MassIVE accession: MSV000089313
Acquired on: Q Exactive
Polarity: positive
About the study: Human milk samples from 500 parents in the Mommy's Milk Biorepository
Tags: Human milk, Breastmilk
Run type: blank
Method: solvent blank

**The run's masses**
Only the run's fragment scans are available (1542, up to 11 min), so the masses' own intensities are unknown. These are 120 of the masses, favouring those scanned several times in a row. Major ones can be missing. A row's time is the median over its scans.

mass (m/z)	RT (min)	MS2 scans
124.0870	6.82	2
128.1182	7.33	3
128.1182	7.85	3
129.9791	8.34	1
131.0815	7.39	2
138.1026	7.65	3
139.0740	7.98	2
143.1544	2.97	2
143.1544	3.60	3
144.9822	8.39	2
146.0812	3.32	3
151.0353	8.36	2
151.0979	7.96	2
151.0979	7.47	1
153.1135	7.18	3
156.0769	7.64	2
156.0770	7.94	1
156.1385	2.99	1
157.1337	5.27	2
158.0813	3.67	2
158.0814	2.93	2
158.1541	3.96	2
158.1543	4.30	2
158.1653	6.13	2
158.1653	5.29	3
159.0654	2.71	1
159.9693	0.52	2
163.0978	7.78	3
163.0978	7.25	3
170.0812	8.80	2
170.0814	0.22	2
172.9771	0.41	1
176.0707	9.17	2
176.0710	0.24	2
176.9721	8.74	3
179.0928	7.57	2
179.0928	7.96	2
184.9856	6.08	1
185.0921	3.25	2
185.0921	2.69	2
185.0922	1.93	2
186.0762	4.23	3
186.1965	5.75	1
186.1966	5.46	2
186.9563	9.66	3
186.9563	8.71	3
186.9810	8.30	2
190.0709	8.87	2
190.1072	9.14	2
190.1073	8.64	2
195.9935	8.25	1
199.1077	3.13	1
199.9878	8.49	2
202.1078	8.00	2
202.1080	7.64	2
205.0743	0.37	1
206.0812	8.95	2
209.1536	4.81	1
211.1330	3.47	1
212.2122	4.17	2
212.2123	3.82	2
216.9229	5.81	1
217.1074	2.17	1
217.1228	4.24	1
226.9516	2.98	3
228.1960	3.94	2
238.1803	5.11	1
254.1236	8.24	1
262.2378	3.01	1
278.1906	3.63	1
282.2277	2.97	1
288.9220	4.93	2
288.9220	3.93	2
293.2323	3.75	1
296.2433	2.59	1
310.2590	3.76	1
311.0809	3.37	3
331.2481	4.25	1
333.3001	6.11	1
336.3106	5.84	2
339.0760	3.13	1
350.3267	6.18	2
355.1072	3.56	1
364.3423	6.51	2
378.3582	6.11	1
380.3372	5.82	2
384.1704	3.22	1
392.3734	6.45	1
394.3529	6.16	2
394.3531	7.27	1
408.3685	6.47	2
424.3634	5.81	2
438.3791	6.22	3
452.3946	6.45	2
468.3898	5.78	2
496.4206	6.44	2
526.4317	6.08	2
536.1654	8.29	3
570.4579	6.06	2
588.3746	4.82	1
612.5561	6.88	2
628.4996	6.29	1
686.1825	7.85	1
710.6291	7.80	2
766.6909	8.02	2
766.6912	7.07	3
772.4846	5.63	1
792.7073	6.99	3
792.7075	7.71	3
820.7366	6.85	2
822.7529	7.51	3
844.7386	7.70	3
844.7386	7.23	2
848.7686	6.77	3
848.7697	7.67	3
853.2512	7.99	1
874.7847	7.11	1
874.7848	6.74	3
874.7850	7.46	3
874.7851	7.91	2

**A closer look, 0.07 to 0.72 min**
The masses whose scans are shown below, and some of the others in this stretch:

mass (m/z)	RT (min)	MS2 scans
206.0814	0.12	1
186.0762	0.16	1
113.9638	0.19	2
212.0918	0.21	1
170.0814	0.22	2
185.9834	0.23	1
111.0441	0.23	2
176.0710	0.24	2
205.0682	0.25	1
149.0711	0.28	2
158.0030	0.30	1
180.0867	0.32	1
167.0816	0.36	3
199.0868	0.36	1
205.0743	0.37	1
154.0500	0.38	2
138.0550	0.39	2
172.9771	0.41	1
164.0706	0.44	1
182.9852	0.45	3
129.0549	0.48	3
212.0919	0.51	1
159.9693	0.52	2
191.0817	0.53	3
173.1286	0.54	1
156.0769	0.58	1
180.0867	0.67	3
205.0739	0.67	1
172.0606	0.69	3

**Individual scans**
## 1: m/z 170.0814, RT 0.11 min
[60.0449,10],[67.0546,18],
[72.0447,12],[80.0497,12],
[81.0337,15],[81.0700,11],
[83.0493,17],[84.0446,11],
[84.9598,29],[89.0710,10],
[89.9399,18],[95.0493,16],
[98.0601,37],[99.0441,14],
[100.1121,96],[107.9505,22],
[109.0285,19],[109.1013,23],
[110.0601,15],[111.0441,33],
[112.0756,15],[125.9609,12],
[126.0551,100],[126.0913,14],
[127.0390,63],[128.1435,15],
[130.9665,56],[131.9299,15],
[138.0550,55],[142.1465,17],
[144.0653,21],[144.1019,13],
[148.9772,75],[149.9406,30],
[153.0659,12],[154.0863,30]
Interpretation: Tentative composition C8H12NO3+. A better scan would help confirm this. (p = 0.80).
Peak assignments:
  m/z 60.0449 C2H6NO+
  m/z 67.0546 C5H7+
  m/z 72.0447 C3H6NO+ (loss of C5H6O2)
  m/z 80.0497 C5H6N+ (loss of C3H6O3)
  m/z 81.0337 C5H5O+ (loss of C3H7NO2)
  m/z 81.0700 C6H9+ (loss of C2H3NO3)
  m/z 83.0493 C5H7O+ (loss of C3H5NO2)
  m/z 84.0446 C4H6NO+ (loss of C4H6O2)
  m/z 95.0493 C6H7O+ (loss of C2H5NO2)
  m/z 98.0601 C5H8NO+ (loss of C3H4O2)
  m/z 99.0441 C5H7O2+ (loss of C3H5NO)
  m/z 109.0285 C6H5O2+ (loss of C2H7NO)
  m/z 110.0601 C6H8NO+ (loss of C2H4O2)
  m/z 111.0441 C6H7O2+ (loss of C2H5NO)
  m/z 112.0756 C6H10NO+ (loss of C2H2O2)
  m/z 126.0551 C6H8NO2+ (loss of C2H4O)
  m/z 126.0913 C7H12NO+ (loss of CO2)
  m/z 127.0390 C6H7O3+ (loss of C2H5N)
  m/z 138.0550 C7H8NO2+ (loss of CH4O)
  m/z 144.0653 C6H10NO3+ (loss of C2H2)

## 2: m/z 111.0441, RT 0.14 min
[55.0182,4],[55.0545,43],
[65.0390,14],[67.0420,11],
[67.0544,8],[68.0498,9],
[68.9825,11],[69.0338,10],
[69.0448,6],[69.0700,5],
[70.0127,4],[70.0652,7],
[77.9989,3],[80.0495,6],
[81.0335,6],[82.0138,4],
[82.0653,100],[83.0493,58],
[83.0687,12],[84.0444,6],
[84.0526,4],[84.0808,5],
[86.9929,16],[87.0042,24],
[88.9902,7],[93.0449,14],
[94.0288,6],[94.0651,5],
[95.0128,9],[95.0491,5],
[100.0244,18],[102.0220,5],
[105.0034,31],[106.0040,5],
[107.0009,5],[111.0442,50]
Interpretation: Likely formula C6H6O2 ([M+H]+, ion C6H7O2+).

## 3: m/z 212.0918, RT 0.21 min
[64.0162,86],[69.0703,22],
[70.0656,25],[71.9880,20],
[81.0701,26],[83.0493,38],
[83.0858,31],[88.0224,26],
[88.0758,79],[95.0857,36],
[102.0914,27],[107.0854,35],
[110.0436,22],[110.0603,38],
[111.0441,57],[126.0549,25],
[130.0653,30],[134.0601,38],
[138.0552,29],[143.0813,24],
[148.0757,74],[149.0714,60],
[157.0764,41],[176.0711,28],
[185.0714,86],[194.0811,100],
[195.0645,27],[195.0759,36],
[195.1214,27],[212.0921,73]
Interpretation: Precursor loses H2O to 194.0811, 2 H2O to 176.0711, CH2O2 + H2O to 148.0757, C5H7NO3 to 83.0493. By mass alone: 157.0764 C10H9N2+, 143.0813 C6H11N2O2+, 138.0552 C7H8NO2+, 126.0549 C6H8NO2+, 111.0441 C6H7O2+, 110.0603 C6H8NO+, 107.0854 C8H11+, 102.0914 C5H12NO+, 95.0857 C7H11+, 88.0758 C4H10NO+, 83.0858 C6H11+, 83.0493 C5H7O+, 81.0701 C6H9+, 70.0656 C4H8N+, 69.0703 C5H9+. Commonly read as 70.0656 (proline immonium), though other structures fit. No confident formula. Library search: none.

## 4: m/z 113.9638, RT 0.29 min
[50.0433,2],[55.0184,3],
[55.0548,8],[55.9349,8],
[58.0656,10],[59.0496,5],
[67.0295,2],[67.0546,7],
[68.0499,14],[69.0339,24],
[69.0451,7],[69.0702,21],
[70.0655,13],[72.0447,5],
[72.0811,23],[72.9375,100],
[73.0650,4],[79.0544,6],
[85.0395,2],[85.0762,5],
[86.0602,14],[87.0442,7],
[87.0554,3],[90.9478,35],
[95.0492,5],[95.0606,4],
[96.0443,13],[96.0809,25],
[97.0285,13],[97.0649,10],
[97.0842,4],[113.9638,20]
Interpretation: Reads as iron adduct ion (FeC2H4NO+). (p = 0.97)

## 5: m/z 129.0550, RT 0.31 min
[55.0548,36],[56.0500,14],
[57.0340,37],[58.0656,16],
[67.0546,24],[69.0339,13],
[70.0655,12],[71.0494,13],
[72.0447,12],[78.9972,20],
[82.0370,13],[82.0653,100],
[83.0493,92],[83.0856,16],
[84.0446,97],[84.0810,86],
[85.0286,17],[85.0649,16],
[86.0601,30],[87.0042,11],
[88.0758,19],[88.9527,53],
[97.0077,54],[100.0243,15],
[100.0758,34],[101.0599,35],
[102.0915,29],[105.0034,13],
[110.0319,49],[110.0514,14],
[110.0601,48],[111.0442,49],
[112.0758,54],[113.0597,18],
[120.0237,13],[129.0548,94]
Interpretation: Precursor loses H2O to 111.0442, CO to 101.0599, CH2O2 to 83.0493, C2H2O3 to 55.0548. By mass alone: 113.0597 C6H9O2+, 111.0442 C6H7O2+, 101.0599 C5H9O2+, 85.0649 C5H9O+, 85.0286 C4H5O2+, 84.0446 C4H6NO+, 83.0493 C5H7O+, 72.0447 C3H6NO+, 71.0494 C4H7O+, 69.0339 C4H5O+, 67.0546 C5H7+, 57.0340 C3H5O+, 56.0500 C3H6N+, 55.0548 C4H7+. Commonly read as 84.0446 (glutamate or glutamine fragment), though other structures fit. No confident formula. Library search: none.

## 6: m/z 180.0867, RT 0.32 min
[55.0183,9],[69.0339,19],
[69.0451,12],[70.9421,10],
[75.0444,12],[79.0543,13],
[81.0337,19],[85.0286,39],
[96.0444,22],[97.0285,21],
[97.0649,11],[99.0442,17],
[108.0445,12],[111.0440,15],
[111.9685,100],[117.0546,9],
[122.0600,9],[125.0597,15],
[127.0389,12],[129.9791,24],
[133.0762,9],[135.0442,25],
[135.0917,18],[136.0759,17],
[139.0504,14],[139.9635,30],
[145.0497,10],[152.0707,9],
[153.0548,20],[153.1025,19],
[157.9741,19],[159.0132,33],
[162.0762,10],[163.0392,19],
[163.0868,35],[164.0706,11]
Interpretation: Tentative composition C6H14NO5+. Much of the strong signal is not assigned to this ion.

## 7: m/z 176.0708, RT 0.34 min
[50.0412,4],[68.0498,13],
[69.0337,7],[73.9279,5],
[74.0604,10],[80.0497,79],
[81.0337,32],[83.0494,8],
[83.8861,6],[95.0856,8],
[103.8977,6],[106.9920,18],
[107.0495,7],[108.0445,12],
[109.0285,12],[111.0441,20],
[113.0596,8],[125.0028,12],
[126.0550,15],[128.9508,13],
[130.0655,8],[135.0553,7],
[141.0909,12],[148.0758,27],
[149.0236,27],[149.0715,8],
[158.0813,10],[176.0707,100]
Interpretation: Tentative composition C10H10NO2+. (p = 0.64).
Peak assignments:
  m/z 68.0498 C4H6N+
  m/z 69.0337 C4H5O+
  m/z 80.0497 C5H6N+ (loss of C5H4O2)
  m/z 81.0337 C5H5O+ (loss of C5H5NO)
  m/z 83.0494 C5H7O+ (loss of C5H3NO)
  m/z 107.0495 C7H7O+ (loss of C3H3NO)
  m/z 108.0445 C6H6NO+ (loss of C4H4O)
  m/z 109.0285 C6H5O2+ (loss of C4H5N)
  m/z 111.0441 C6H7O2+ (loss of C4H3N)
  m/z 126.0550 C6H8NO2+ (loss of C4H2)
  m/z 130.0655 C9H8N+ (loss of CH2O2)
  m/z 148.0758 C9H10NO+ (loss of CO)
  m/z 176.0707 precursor

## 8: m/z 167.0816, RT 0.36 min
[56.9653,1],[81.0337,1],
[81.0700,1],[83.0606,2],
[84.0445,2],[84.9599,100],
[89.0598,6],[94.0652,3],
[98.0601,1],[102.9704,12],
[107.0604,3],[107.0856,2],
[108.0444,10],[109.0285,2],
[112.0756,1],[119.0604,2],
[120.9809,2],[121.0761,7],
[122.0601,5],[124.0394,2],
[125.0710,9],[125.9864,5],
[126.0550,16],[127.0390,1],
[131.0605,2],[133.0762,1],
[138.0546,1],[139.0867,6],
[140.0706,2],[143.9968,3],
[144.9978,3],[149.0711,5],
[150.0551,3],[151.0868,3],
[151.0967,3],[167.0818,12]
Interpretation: Likely formula C8H10N2O2 ([M+H]+, ion C8H11N2O2+). Much of the strong signal is not assigned to this ion.

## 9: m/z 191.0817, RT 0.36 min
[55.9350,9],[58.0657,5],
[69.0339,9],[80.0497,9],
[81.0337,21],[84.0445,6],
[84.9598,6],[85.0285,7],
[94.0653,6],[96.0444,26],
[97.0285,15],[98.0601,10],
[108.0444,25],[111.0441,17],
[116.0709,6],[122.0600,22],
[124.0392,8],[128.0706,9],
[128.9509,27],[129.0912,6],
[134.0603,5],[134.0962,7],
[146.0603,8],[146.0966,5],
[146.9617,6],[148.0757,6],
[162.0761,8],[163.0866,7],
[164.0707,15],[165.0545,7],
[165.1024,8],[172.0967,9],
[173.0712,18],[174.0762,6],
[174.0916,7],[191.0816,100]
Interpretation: Composition C10H11N2O2+; not identified further. (p = 0.97).
Peak assignments:
  m/z 69.0339 C4H5O+
  m/z 80.0497 C5H6N+
  m/z 81.0337 C5H5O+
  m/z 84.0445 C4H6NO+
  m/z 85.0285 C4H5O2+
  m/z 94.0653 C6H8N+ (loss of C4H3NO2)
  m/z 96.0444 C5H6NO+ (loss of C5H5NO)
  m/z 97.0285 C5H5O2+ (loss of C5H6N2)
  m/z 98.0601 C5H8NO+ (loss of C5H3NO)
  m/z 108.0444 C6H6NO+ (loss of C4H5NO)
  m/z 111.0441 C6H7O2+ (loss of C4H4N2)
  m/z 122.0600 C7H8NO+ (loss of C3H3NO)
  m/z 124.0392 C6H6NO2+ (loss of C4H5N)
  m/z 134.0603 C8H8NO+ (loss of C2H3NO)
  m/z 146.0603 C9H8NO+ (loss of CH3NO)
  m/z 148.0757 C9H10NO+ (loss of HNCO)
  m/z 163.0866 C9H11N2O+ (loss of CO)
  m/z 164.0707 C9H10NO2+ (loss of HCN)
  m/z 173.0712 C10H9N2O+ (loss of H2O)
  m/z 191.0816 precursor

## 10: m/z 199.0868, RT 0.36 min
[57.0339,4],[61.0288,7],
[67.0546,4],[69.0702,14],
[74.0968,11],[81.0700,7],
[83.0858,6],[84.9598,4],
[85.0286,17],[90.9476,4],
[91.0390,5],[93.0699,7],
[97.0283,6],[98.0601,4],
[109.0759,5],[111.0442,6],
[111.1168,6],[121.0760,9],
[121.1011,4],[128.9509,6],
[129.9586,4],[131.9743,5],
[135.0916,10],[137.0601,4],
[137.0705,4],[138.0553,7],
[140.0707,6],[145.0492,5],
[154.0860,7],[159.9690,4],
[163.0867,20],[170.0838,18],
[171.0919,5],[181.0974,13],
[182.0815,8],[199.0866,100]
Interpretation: Precursor loses CO to 171.0919. By mass alone: 171.0919 C11H11N2+, 135.0916 C8H11N2+, 121.1011 C9H13+, 121.0760 C7H9N2+, 111.1168 C8H15+, 93.0699 C7H9+, 83.0858 C6H11+, 81.0700 C6H9+, 69.0702 C5H9+, 67.0546 C5H7+. No confident formula. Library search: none.

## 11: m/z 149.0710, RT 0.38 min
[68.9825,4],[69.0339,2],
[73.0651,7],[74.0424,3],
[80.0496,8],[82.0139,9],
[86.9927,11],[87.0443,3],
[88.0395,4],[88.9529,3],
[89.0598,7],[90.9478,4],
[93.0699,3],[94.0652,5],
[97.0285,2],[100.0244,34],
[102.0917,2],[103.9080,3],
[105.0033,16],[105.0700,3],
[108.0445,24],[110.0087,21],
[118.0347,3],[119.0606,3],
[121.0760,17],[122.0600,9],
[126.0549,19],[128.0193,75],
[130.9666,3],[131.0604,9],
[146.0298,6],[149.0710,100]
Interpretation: Composition C8H9N2O+; not identified further. A better scan would help confirm this.

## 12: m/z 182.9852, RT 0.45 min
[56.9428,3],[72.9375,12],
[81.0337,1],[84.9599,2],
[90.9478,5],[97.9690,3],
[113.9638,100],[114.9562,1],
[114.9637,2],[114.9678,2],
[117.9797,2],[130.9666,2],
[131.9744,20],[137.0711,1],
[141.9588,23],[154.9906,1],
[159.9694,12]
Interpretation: Likely inorganic or metal-containing ion. (p = 0.80)

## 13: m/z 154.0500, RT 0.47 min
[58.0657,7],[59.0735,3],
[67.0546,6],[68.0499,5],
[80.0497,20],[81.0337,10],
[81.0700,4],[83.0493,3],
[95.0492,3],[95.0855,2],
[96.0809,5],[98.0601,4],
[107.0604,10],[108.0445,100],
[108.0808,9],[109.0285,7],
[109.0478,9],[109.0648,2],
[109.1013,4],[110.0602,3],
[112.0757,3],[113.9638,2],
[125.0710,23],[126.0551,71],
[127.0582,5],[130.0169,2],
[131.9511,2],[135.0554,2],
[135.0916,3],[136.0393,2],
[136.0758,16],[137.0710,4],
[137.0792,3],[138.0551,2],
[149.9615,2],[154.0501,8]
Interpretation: Likely formula C7H7NO3 ([M+H]+, ion C7H8NO3+). (p = 0.81).
Peak assignments:
  m/z 67.0546 C5H7+ (loss of C2HNO3)
  m/z 68.0499 C4H6N+ (loss of C3H2O3)
  m/z 80.0497 C5H6N+ (loss of C2H2O3)
  m/z 81.0337 C5H5O+ (loss of C2H3NO2)
  m/z 98.0601 C5H8NO+ (loss of C2O2)
  m/z 108.0445 C6H6NO+ (loss of CH2O2)
  m/z 109.0285 C6H5O2+ (loss of CH3NO)
  m/z 126.0551 C6H8NO2+ (loss of CO)
  m/z 154.0501 precursor

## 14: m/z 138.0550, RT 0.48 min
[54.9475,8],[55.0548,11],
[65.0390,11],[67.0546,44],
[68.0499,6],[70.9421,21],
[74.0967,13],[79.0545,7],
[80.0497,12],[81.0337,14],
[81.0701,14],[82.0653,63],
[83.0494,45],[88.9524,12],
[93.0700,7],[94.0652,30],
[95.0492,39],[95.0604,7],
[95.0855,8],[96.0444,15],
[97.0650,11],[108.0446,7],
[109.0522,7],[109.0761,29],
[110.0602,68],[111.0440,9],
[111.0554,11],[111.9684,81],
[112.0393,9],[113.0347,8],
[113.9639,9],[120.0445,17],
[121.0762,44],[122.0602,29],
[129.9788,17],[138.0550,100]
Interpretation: Composition C7H8NO2+; not identified further. (p = 0.99).
Peak assignments:
  m/z 55.0548 C4H7+ (loss of C3HNO2)
  m/z 65.0390 C5H5+ (loss of C2H3NO2)
  m/z 67.0546 C5H7+ (loss of C2HNO2)
  m/z 68.0499 C4H6N+ (loss of C3H2O2)
  m/z 79.0545 C6H7+ (loss of CHNO2)
  m/z 80.0497 C5H6N+ (loss of C2H2O2)
  m/z 81.0337 C5H5O+ (loss of C2H3NO)
  m/z 82.0653 C5H8N+ (loss of C2O2)
  m/z 83.0494 C5H7O+ (loss of C2HNO)
  m/z 94.0652 C6H8N+ (loss of CO2)
  m/z 95.0492 C6H7O+ (loss of HNCO)
  m/z 96.0444 C5H6NO+ (loss of C2H2O)
  m/z 108.0446 C6H6NO+ (loss of CH2O)
  m/z 110.0602 C6H8NO+ (loss of CO)
  m/z 111.0440 C6H7O2+ (loss of HCN)
  m/z 112.0393 C5H6NO2+ (loss of C2H2)
  m/z 120.0445 C7H6NO+ (loss of H2O)
  m/z 138.0550 precursor

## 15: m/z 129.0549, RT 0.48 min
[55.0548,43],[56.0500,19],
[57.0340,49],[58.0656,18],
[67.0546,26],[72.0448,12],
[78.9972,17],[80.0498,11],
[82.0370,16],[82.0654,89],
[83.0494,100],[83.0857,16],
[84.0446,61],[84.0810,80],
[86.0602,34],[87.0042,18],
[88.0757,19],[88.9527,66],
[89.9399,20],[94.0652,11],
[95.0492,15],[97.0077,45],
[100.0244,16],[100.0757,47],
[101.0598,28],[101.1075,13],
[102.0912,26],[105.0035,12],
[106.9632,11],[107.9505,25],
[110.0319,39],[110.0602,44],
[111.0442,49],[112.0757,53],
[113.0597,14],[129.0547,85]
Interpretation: Precursor loses H2O to 111.0442, CO to 101.0598, CH2O2 to 83.0494, C2H2O3 to 55.0548. By mass alone: 113.0597 C6H9O2+, 111.0442 C6H7O2+, 101.0598 C5H9O2+, 95.0492 C6H7O+, 94.0652 C6H8N+, 84.0446 C4H6NO+, 83.0494 C5H7O+, 80.0498 C5H6N+, 72.0448 C3H6NO+, 67.0546 C5H7+, 57.0340 C3H5O+, 56.0500 C3H6N+, 55.0548 C4H7+. Commonly read as 84.0446 (glutamate or glutamine fragment), though other structures fit. No confident formula. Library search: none.

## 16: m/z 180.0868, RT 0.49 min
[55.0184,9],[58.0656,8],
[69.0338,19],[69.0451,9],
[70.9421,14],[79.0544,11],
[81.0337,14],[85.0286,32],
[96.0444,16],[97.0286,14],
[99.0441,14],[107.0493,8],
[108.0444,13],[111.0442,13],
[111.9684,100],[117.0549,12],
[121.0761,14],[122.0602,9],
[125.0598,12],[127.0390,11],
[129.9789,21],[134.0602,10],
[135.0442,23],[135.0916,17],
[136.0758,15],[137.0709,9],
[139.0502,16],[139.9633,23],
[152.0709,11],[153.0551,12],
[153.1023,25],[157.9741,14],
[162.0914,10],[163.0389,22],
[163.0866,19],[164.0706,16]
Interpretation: Tentative composition C6H14NO5+. Much of the strong signal is not assigned to this ion.

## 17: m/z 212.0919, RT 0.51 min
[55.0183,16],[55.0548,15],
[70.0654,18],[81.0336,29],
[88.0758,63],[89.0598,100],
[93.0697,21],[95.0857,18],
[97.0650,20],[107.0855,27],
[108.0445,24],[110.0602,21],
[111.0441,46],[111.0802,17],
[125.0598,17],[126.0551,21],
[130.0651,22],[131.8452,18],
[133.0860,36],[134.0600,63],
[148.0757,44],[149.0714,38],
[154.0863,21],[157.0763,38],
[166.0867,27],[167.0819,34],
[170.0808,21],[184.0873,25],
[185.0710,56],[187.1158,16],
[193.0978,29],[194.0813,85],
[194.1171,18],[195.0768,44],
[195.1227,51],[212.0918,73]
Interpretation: Precursor loses H2O to 194.0813, C2H2O to 170.0808, CH2O2 to 166.0867, CH2O2 + H2O to 148.0757. Candidate ion formulas, none certain: C10H14NO4+ 0.88. If right, neutral C10H13NO4, [M+H]+. Assuming C10H14NO4+: assigned ions: 194.0813 C10H12NO3+, 170.0808 C8H12NO3+, 166.0867 C9H12NO2+, 154.0863 C8H12NO2+, 148.0757 C9H10NO+, 134.0600 C8H8NO+, 130.0651 C9H8N+, 126.0551 C6H8NO2+, 125.0598 C7H9O2+, 111.0802 C7H11O+, 111.0441 C6H7O2+, 110.0602 C6H8NO+, 108.0445 C6H6NO+, 107.0855 C8H11+, 97.0650 C6H9O+, 95.0857 C7H11+, 93.0697 C7H9+, 89.0598 C4H9O2+, 88.0758 C4H10NO+, 81.0336 C5H5O+, 70.0654 C4H8N+, 55.0548 C4H7+, 55.0183 C3H3O+. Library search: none.

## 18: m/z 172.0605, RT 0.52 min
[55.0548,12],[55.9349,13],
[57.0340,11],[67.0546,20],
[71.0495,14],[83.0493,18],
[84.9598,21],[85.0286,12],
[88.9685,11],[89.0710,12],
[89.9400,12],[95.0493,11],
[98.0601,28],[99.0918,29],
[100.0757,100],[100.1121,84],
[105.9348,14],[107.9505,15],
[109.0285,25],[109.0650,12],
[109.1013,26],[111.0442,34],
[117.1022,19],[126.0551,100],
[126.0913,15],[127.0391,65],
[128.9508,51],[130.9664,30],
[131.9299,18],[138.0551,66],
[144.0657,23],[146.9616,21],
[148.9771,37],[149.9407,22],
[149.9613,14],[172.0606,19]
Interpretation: Composition C7H10NO4+; not identified further. A better scan would help confirm this.

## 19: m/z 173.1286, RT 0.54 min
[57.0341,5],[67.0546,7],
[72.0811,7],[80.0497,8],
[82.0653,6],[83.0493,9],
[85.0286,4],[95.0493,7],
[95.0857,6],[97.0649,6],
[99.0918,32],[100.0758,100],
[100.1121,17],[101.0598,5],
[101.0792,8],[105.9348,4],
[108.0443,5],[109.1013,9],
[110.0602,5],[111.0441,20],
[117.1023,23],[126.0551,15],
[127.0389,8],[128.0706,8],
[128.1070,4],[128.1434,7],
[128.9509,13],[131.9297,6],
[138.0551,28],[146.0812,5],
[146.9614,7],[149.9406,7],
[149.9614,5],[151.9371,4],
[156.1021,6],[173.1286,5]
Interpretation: Likely formula C8H16N2O2 ([M+H]+, ion C8H17N2O2+). (p = 0.84).
Peak assignments:
  m/z 57.0341 C3H5O+
  m/z 67.0546 C5H7+
  m/z 72.0811 C4H10N+
  m/z 80.0497 C5H6N+
  m/z 82.0653 C5H8N+ (loss of C3H9NO2)
  m/z 83.0493 C5H7O+ (loss of C3H10N2O)
  m/z 85.0286 C4H5O2+ (loss of C4H12N2)
  m/z 95.0493 C6H7O+
  m/z 95.0857 C7H11+ (loss of CH6N2O2)
  m/z 97.0649 C6H9O+ (loss of C2H8N2O)
  m/z 99.0918 C5H11N2+ (loss of C3H6O2)
  m/z 100.0758 C5H10NO+ (loss of C3H7NO)
  m/z 100.1121 C6H14N+ (loss of C2H3NO2)
  m/z 101.0598 C5H9O2+ (loss of C3H8N2)
  m/z 110.0602 C6H8NO+
  m/z 117.1023 C5H13N2O+ (loss of C3H4O)
  m/z 128.0706 C6H10NO2+ (loss of C2H7N)
  m/z 128.1070 C7H14NO+ (loss of CH3NO)
  m/z 156.1021 C8H14NO2+ (loss of NH3)
  m/z 173.1286 precursor

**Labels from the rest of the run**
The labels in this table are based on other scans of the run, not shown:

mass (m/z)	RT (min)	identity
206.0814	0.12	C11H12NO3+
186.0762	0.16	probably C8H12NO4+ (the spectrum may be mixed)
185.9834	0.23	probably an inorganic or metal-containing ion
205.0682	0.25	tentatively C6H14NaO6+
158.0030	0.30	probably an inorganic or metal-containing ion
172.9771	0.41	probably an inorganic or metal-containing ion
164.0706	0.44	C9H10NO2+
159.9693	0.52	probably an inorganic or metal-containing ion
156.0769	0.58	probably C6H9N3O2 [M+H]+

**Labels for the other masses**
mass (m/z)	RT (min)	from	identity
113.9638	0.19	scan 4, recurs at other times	probably an iron adduct ion (perhaps background, or a peak's tail)
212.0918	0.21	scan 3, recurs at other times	unknown (perhaps background, or a peak's tail)
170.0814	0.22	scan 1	tentatively C8H12NO3+
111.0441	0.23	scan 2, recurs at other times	probably C6H6O2 [M+H]+ (perhaps background, or a peak's tail)
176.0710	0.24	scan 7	tentatively C10H10NO2+
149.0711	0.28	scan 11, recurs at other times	probably C8H9N2O+ (perhaps background, or a peak's tail)
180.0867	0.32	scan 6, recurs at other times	tentatively C6H14NO5+ (the spectrum may be mixed) (perhaps background, or a peak's tail)
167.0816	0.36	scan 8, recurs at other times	probably C8H10N2O2 [M+H]+ (the spectrum may be mixed) (perhaps background, or a peak's tail)
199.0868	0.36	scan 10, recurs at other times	unknown (perhaps background, or a peak's tail)
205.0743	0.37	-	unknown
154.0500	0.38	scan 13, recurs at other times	probably C7H7NO3 [M+H]+ (perhaps background, or a peak's tail)
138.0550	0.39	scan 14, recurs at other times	C7H8NO2+ (perhaps background, or a peak's tail)
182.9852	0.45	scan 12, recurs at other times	probably an inorganic or metal-containing ion (perhaps background, or a peak's tail)
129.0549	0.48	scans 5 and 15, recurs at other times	unknown (perhaps background, or a peak's tail)
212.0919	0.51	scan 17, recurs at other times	unknown (perhaps background, or a peak's tail)
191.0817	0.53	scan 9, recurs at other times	C10H11N2O2+ (perhaps background, or a peak's tail)
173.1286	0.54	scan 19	probably C8H16N2O2 [M+H]+
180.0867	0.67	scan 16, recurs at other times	tentatively C6H14NO5+ (the spectrum may be mixed) (perhaps background, or a peak's tail)
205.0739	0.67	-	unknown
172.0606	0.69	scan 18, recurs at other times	probably C7H10NO4+ (perhaps background, or a peak's tail)